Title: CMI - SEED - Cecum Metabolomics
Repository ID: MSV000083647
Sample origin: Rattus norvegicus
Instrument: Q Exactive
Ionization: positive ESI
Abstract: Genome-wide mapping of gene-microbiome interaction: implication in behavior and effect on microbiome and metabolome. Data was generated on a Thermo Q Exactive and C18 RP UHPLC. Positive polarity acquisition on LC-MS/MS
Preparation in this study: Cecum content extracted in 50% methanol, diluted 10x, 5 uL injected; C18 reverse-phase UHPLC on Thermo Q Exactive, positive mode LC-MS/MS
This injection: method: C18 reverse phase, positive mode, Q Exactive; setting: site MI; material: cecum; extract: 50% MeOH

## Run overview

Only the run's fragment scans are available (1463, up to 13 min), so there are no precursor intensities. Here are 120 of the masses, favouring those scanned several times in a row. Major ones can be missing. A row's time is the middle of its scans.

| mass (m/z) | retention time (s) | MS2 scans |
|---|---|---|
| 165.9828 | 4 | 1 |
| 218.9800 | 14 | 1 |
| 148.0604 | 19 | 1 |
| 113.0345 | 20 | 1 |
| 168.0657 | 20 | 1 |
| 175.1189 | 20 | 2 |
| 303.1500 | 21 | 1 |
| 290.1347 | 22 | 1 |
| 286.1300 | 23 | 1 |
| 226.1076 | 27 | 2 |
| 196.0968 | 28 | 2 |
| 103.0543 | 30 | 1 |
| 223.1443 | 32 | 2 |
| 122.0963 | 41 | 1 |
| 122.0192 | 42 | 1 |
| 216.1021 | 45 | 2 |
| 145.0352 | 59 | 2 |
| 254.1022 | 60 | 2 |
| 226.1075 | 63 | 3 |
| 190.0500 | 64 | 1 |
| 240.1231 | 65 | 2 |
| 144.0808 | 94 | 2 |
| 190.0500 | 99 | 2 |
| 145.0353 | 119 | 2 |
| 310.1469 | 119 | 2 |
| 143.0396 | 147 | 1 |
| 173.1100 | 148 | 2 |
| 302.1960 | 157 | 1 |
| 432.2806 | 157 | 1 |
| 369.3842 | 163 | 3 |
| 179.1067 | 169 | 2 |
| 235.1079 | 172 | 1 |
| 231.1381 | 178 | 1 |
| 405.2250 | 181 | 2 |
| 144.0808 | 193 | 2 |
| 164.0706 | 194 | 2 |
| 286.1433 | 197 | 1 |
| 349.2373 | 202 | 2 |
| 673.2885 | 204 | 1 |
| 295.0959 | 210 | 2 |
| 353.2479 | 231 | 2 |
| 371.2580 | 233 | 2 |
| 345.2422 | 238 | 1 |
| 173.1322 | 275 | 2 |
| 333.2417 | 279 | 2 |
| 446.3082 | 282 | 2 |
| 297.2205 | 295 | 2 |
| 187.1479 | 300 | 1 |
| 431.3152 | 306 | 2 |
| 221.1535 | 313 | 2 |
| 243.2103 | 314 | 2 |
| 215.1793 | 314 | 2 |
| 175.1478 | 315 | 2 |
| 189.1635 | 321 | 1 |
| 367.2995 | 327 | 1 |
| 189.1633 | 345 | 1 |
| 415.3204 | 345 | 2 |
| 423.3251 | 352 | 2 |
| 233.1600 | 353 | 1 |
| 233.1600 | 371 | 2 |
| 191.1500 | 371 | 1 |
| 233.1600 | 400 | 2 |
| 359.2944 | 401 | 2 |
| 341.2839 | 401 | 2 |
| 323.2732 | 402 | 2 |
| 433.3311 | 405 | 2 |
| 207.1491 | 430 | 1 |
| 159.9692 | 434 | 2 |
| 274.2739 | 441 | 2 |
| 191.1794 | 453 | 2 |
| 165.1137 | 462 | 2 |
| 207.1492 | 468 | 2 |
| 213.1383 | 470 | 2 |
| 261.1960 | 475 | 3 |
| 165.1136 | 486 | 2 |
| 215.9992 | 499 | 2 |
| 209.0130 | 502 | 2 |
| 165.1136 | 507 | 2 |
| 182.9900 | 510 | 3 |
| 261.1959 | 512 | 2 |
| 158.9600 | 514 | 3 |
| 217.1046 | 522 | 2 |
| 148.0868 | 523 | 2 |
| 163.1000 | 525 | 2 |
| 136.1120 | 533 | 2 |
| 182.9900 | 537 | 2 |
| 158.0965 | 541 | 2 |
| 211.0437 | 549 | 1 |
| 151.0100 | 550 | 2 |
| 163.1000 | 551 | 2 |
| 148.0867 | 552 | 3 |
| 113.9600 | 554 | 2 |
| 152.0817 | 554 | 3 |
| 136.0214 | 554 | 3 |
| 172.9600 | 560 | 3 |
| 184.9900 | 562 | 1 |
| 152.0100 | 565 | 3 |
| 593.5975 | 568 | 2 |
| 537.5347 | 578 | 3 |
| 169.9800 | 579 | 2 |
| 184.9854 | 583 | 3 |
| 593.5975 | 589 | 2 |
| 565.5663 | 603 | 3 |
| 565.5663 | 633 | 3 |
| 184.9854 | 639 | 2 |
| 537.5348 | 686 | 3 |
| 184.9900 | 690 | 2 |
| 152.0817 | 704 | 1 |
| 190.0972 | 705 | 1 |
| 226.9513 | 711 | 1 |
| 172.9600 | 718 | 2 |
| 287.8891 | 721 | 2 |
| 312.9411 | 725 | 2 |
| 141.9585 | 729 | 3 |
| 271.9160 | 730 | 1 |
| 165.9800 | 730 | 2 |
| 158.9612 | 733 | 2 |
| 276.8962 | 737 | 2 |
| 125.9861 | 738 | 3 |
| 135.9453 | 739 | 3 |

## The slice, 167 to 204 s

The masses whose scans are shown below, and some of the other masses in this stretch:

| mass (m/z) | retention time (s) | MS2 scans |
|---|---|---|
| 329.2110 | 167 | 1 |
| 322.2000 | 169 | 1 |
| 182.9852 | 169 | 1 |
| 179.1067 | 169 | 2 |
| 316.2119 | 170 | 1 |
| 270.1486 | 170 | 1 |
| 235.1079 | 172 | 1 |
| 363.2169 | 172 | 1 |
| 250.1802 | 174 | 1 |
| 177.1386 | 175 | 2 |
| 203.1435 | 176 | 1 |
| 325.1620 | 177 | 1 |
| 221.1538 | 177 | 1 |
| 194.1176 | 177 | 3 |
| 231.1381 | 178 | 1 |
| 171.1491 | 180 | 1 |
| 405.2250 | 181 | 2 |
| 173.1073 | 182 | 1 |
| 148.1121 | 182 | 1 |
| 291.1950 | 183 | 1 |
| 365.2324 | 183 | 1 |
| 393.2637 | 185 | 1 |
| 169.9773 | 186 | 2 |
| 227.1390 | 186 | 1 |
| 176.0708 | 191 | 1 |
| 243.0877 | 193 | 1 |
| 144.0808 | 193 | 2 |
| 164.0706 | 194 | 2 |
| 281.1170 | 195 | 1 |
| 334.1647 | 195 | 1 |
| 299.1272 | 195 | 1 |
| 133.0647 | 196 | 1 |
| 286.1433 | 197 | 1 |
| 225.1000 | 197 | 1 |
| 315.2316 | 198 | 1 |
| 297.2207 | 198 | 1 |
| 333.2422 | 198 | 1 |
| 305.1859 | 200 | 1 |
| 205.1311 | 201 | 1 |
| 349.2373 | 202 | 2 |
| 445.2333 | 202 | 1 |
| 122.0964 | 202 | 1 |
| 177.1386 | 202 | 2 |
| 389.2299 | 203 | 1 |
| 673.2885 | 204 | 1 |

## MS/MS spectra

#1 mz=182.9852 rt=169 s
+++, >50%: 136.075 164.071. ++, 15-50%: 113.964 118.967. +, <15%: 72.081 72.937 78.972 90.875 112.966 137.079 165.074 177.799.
Likely inorganic or metal-containing ion. This scan alone may not settle the call. (p = 0.78)

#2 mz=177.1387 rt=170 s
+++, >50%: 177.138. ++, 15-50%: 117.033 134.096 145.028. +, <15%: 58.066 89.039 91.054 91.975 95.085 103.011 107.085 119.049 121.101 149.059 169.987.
Composition C11H17N2+; not identified further. This scan alone may not settle the call.

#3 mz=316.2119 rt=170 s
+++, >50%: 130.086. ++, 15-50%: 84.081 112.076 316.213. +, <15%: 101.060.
Likely formula C16H29NO5 ([M+H]+, ion C16H30NO5+). (p = 0.73).
Fragment ions:
  316.213 = C16H30NO5+ precursor
  130.086 = C6H12NO2+ loss of C10H18O3
  112.076 = C6H10NO+
  101.060 = C5H9O2+
  84.081 = C5H10N+

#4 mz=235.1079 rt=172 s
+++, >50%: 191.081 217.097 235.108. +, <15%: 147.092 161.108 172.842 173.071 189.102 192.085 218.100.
[M+H]+ of C12H14N2O3; best candidate, uncertain: 4-(2-hydroxyethyl)-6,7-dimethyl-1H-quinoxaline-2,3-dione, Cc1cc2[nH]c(=O)c(=O)n(CCO)c2cc1C. (p = 0.56).
Fragment ions:
  235.108 = C12H15N2O3+ precursor
  217.097 = C12H13N2O2+ loss of H2O
  191.081 = C10H11N2O2+ loss of C2H4O
  189.102 = C11H13N2O+ loss of CH2O2
  173.071 = C10H9N2O+ loss of C2H6O2
  161.108 = C10H13N2+ loss of C2H2O3
  147.092 = C9H11N2+ loss of C3H4O3
Ranked candidates for C12H14N2O3 [M+H]+:
  4-(2-hydroxyethyl)-6,7-dimethyl-1H-quinoxaline-2,3-dione, Cc1cc2[nH]c(=O)c(=O)n(CCO)c2cc1C, p=0.56
  not listed, p=0.44

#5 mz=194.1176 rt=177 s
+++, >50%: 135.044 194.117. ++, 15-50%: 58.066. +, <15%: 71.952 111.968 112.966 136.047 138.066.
[M]+ of C11H16NO2; best candidate, uncertain: (4-carboxyphenyl)methyl-trimethylazanium, C[N+](C)(C)Cc1ccc(C(=O)O)cc1. (p = 0.56).
Fragment ions:
  194.117 = C11H16NO2+ precursor
  135.044 = C8H7O2+ loss of C3H9N
  58.066 = C3H8N+ loss of C8H8O2
Ranked candidates for C11H16NO2 [M]+:
  (4-carboxyphenyl)methyl-trimethylazanium, C[N+](C)(C)Cc1ccc(C(=O)O)cc1, p=0.56
  (3-carboxyphenyl)methyl-trimethylazanium, C[N+](C)(C)Cc1cccc(C(=O)O)c1, p=0.06
  not listed, p=0.38

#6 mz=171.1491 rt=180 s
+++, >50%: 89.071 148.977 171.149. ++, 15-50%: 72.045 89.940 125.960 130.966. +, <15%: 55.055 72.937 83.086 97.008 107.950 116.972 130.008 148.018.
Best ion formula, uncertain: C9H19N2O+. Some main peaks are unassigned, so the spectrum may be mixed.

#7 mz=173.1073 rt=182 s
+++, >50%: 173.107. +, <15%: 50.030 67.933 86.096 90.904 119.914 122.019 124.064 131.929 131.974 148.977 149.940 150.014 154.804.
Likely inorganic or metal-containing ion. This scan alone may not settle the call. (p = 0.78)

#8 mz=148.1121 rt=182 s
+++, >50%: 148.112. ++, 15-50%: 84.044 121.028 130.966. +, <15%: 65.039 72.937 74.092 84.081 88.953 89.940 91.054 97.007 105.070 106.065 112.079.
Best ion formula, uncertain: C10H14N+.

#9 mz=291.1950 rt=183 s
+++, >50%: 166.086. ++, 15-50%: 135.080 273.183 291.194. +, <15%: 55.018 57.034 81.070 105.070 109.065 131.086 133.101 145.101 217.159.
Best ion formula, uncertain: C18H27O3+. Some main peaks are unassigned, so the spectrum may be mixed.

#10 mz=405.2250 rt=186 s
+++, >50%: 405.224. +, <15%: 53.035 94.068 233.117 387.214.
Likely formula C21H34O6 ([M+Na]+, ion C21H34NaO6+). (p = 0.72).
Fragment ions:
  405.224 = C21H34NaO6+ precursor
  387.214 = C21H32NaO5+ loss of H2O
  233.117 = C14H17O3+
Ranked candidates for C21H34O6 [M+Na]+:
  Stemphyloxin I, CCC(CO)C1C(C)(O)C(=O)C2CC(C)(O)CC(C)C2C1(C)C(=O)C=CO, p=0.35
  Bicycloalternarene B, CC(=CCCC(C)(O)C1CC2=C(CCC(O)C2=O)O1)CCC(O)C(C)(C)O, p=0.05
  not listed, p=0.60

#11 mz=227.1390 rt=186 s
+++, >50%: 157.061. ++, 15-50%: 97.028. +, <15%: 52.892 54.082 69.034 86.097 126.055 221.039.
[M+H]+ of C11H18N2O3; best candidate, uncertain: pentobarbital, CCCC(C)C1(CC)C(=O)NC(=O)NC1=O. (p = 0.60).
Fragment ions:
  157.061 = C6H9N2O3+ loss of C5H10
  126.055 = C6H8NO2+ loss of C5H11NO
  97.028 = C5H5O2+ loss of C6H14N2O
  86.097 = C5H12N+ loss of C6H7NO3
  69.034 = C4H5O+ loss of C7H14N2O2
Ranked candidates for C11H18N2O3 [M+H]+:
  pentobarbital, CCCC(C)C1(CC)C(=O)NC(=O)NC1=O, p=0.60
  Amobarbital, CCC1(CCC(C)C)C(=O)N=C(O)NC1=O, p=0.14
  5-ethyl-5-pentan-3-yl-1,3-diazinane-2,4,6-trione, CCC(CC)C1(CC)C(=O)NC(=O)NC1=O, p=0.08
  not listed, p=0.18

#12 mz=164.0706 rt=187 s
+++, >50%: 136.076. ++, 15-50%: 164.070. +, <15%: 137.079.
Composition C9H10NO2+; not identified further. This scan alone may not settle the call. (p = 0.95).
Fragment ions:
  164.070 = C9H10NO2+ precursor
  136.076 = C8H10NO+ loss of CO
Ranked candidates for C9H11NO3 [M+H-H2O]+:
  Tyrosine, NC(Cc1ccc(O)cc1)C(=O)O, p=0.27
  not listed, p=0.73

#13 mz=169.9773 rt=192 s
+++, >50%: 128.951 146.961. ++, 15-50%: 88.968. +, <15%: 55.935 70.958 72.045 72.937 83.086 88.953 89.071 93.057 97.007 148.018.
Likely inorganic or metal-containing ion. (p = 0.80)

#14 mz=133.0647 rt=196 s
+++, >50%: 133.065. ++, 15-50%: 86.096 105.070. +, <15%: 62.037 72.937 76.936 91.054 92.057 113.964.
Precursor loses CO to 105.070, C2H2O to 91.054. Fragments with one fitting formula: 105.070 C8H9+, 91.054 C7H7+, 86.096 C5H12N+. Possible markers: 91.054 (benzyl or tropylium), 86.096 (leucine or isoleucine immonium). No confident formula. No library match.

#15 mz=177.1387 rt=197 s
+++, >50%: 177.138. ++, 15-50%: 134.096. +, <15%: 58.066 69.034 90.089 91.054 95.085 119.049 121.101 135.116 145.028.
Likely formula C11H16N2 ([M+H]+, ion C11H17N2+). (p = 0.84).
Fragment ions:
  177.138 = C11H17N2+ precursor
  135.116 = C10H15+ loss of CH2N2
  134.096 = C9H12N+ loss of C2H5N
  121.101 = C9H13+ loss of C2H4N2
  95.085 = C7H11+ loss of C4H6N2
  91.054 = C7H7+ loss of C4H10N2
  58.066 = C3H8N+ loss of C8H9N
Ranked candidates for C11H16N2 [M+H]+:
  1-(3-Methylphenyl)piperazine, Cc1cccc(N2CCNCC2)c1, p=0.19
  1-(4-methylphenyl)piperazine, Cc1ccc(N2CCNCC2)cc1, p=0.05
  Ortho-Methylphenylpiperazine, Cc1ccccc1N1CCNCC1, p=0.03
  1-methyl-3-phenylpiperazine, CN1CCNC(c2ccccc2)C1, p=0.03
  not listed, p=0.70

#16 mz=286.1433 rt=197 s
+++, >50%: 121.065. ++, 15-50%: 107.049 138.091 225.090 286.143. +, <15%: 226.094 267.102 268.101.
Likely 3-(4-hydroxyphenyl)-N-[2-(4-hydroxyphenyl)ethyl]propanamide, O=C(CCc1ccc(O)cc1)NCCc1ccc(O)cc1 (C17H19NO3, [M+H]+). (p = 0.72). Class: Phenols.
Fragment ions:
  286.143 = C17H20NO3+ precursor
  225.090 = C15H13O2+ loss of C2H7NO
  138.091 = C8H12NO+ from *NCCc1ccc(O)cc1
  121.065 = C8H9O+ from *CCc1ccc(O)cc1
  107.049 = C7H7O+ hydroxybenzyl
Ranked candidates for C17H19NO3 [M+H]+:
  3-(4-hydroxyphenyl)-N-[2-(4-hydroxyphenyl)ethyl]propanamide, O=C(CCc1ccc(O)cc1)NCCc1ccc(O)cc1, p=0.72
  not listed, p=0.28

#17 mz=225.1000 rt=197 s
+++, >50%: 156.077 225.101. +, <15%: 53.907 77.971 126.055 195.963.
Composition C12H14N2NaO+; not identified further. Another ion of the same compound would help confirm this.

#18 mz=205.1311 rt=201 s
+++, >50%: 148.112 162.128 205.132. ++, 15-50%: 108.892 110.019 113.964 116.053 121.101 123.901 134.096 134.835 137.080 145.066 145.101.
Best ion formula, uncertain: C10H18N2NaO+. This scan alone may not settle the call.

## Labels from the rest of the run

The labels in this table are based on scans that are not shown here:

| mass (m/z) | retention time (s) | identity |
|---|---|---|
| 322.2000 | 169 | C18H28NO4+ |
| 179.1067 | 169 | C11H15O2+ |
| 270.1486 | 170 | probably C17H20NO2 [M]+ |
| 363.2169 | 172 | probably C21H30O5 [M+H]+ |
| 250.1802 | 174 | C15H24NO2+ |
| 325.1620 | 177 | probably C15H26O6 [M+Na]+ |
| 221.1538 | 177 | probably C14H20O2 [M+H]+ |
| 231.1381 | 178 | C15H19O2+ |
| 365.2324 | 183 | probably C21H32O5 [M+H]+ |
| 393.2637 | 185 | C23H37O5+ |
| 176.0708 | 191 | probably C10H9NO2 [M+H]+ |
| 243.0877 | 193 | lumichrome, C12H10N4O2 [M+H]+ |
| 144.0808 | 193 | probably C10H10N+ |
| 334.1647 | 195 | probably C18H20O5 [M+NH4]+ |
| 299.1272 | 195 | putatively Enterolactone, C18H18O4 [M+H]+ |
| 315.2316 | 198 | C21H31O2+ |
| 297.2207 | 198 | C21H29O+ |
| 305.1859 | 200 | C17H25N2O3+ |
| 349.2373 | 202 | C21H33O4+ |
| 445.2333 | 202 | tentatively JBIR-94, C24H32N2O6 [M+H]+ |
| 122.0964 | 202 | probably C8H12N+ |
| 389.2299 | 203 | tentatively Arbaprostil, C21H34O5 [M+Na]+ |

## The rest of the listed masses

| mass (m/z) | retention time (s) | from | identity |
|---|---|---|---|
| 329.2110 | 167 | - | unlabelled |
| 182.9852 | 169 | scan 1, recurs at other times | probably an inorganic or metal-containing ion (perhaps background, or a peak's tail) |
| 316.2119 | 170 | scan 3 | probably C16H29NO5 [M+H]+ |
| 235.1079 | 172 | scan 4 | tentatively 4-(2-hydroxyethyl)-6,7-dimethyl-1H-quinoxaline-2,3-dione, C12H14N2O3 [M+H]+ |
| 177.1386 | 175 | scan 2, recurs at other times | probably C11H17N2+ (perhaps background, or a peak's tail) |
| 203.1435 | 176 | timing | probably [M+H-H2O]+ of the molecule that gives 221.1538 (C14H20O2) |
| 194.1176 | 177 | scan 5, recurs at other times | tentatively (4-carboxyphenyl)methyl-trimethylazanium, C11H16NO2 [M]+, usually a lab contaminant (perhaps background, or a peak's tail) |
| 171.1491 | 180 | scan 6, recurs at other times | tentatively C9H19N2O+ (the spectrum may be mixed) (perhaps background, or a peak's tail) |
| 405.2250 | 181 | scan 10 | probably C21H34O6 [M+Na]+ |
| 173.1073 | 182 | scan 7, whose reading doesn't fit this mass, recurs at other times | unlabelled (perhaps background, or a peak's tail) |
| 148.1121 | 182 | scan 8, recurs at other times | tentatively C10H14N+ (perhaps background, or a peak's tail) |
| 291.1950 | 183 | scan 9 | tentatively C18H27O3+ (the spectrum may be mixed) |
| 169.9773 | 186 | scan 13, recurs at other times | probably an inorganic or metal-containing ion (perhaps background, or a peak's tail) |
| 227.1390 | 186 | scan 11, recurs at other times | tentatively pentobarbital, C11H18N2O3 [M+H]+ (perhaps background, or a peak's tail) |
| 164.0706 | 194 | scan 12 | probably C9H10NO2+ |
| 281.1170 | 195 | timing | probably [M+H-H2O]+ of the molecule that gives 299.1272 (putatively Enterolactone) |
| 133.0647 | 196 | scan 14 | unlabelled |
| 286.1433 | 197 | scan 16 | likely 3-(4-hydroxyphenyl)-N-[2-(4-hydroxyphenyl)ethyl]propanamide, C17H19NO3 [M+H]+ |
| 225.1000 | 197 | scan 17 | probably C12H14N2NaO+ |
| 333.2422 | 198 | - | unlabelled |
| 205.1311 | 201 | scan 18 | tentatively C10H18N2NaO+ |
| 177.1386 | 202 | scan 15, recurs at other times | probably C11H16N2 [M+H]+ (perhaps background, or a peak's tail) |
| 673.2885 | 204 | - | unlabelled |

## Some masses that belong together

- At 177 s, 2 masses probably come from one molecule, C14H20O2: 221.1538 [M+H]+ and 203.1435 [M+H-H2O]+.
- At 195 s, 2 masses probably come from one molecule, putatively Enterolactone (C18H18O4): 299.1272 [M+H]+ and 281.1170 [M+H-H2O]+.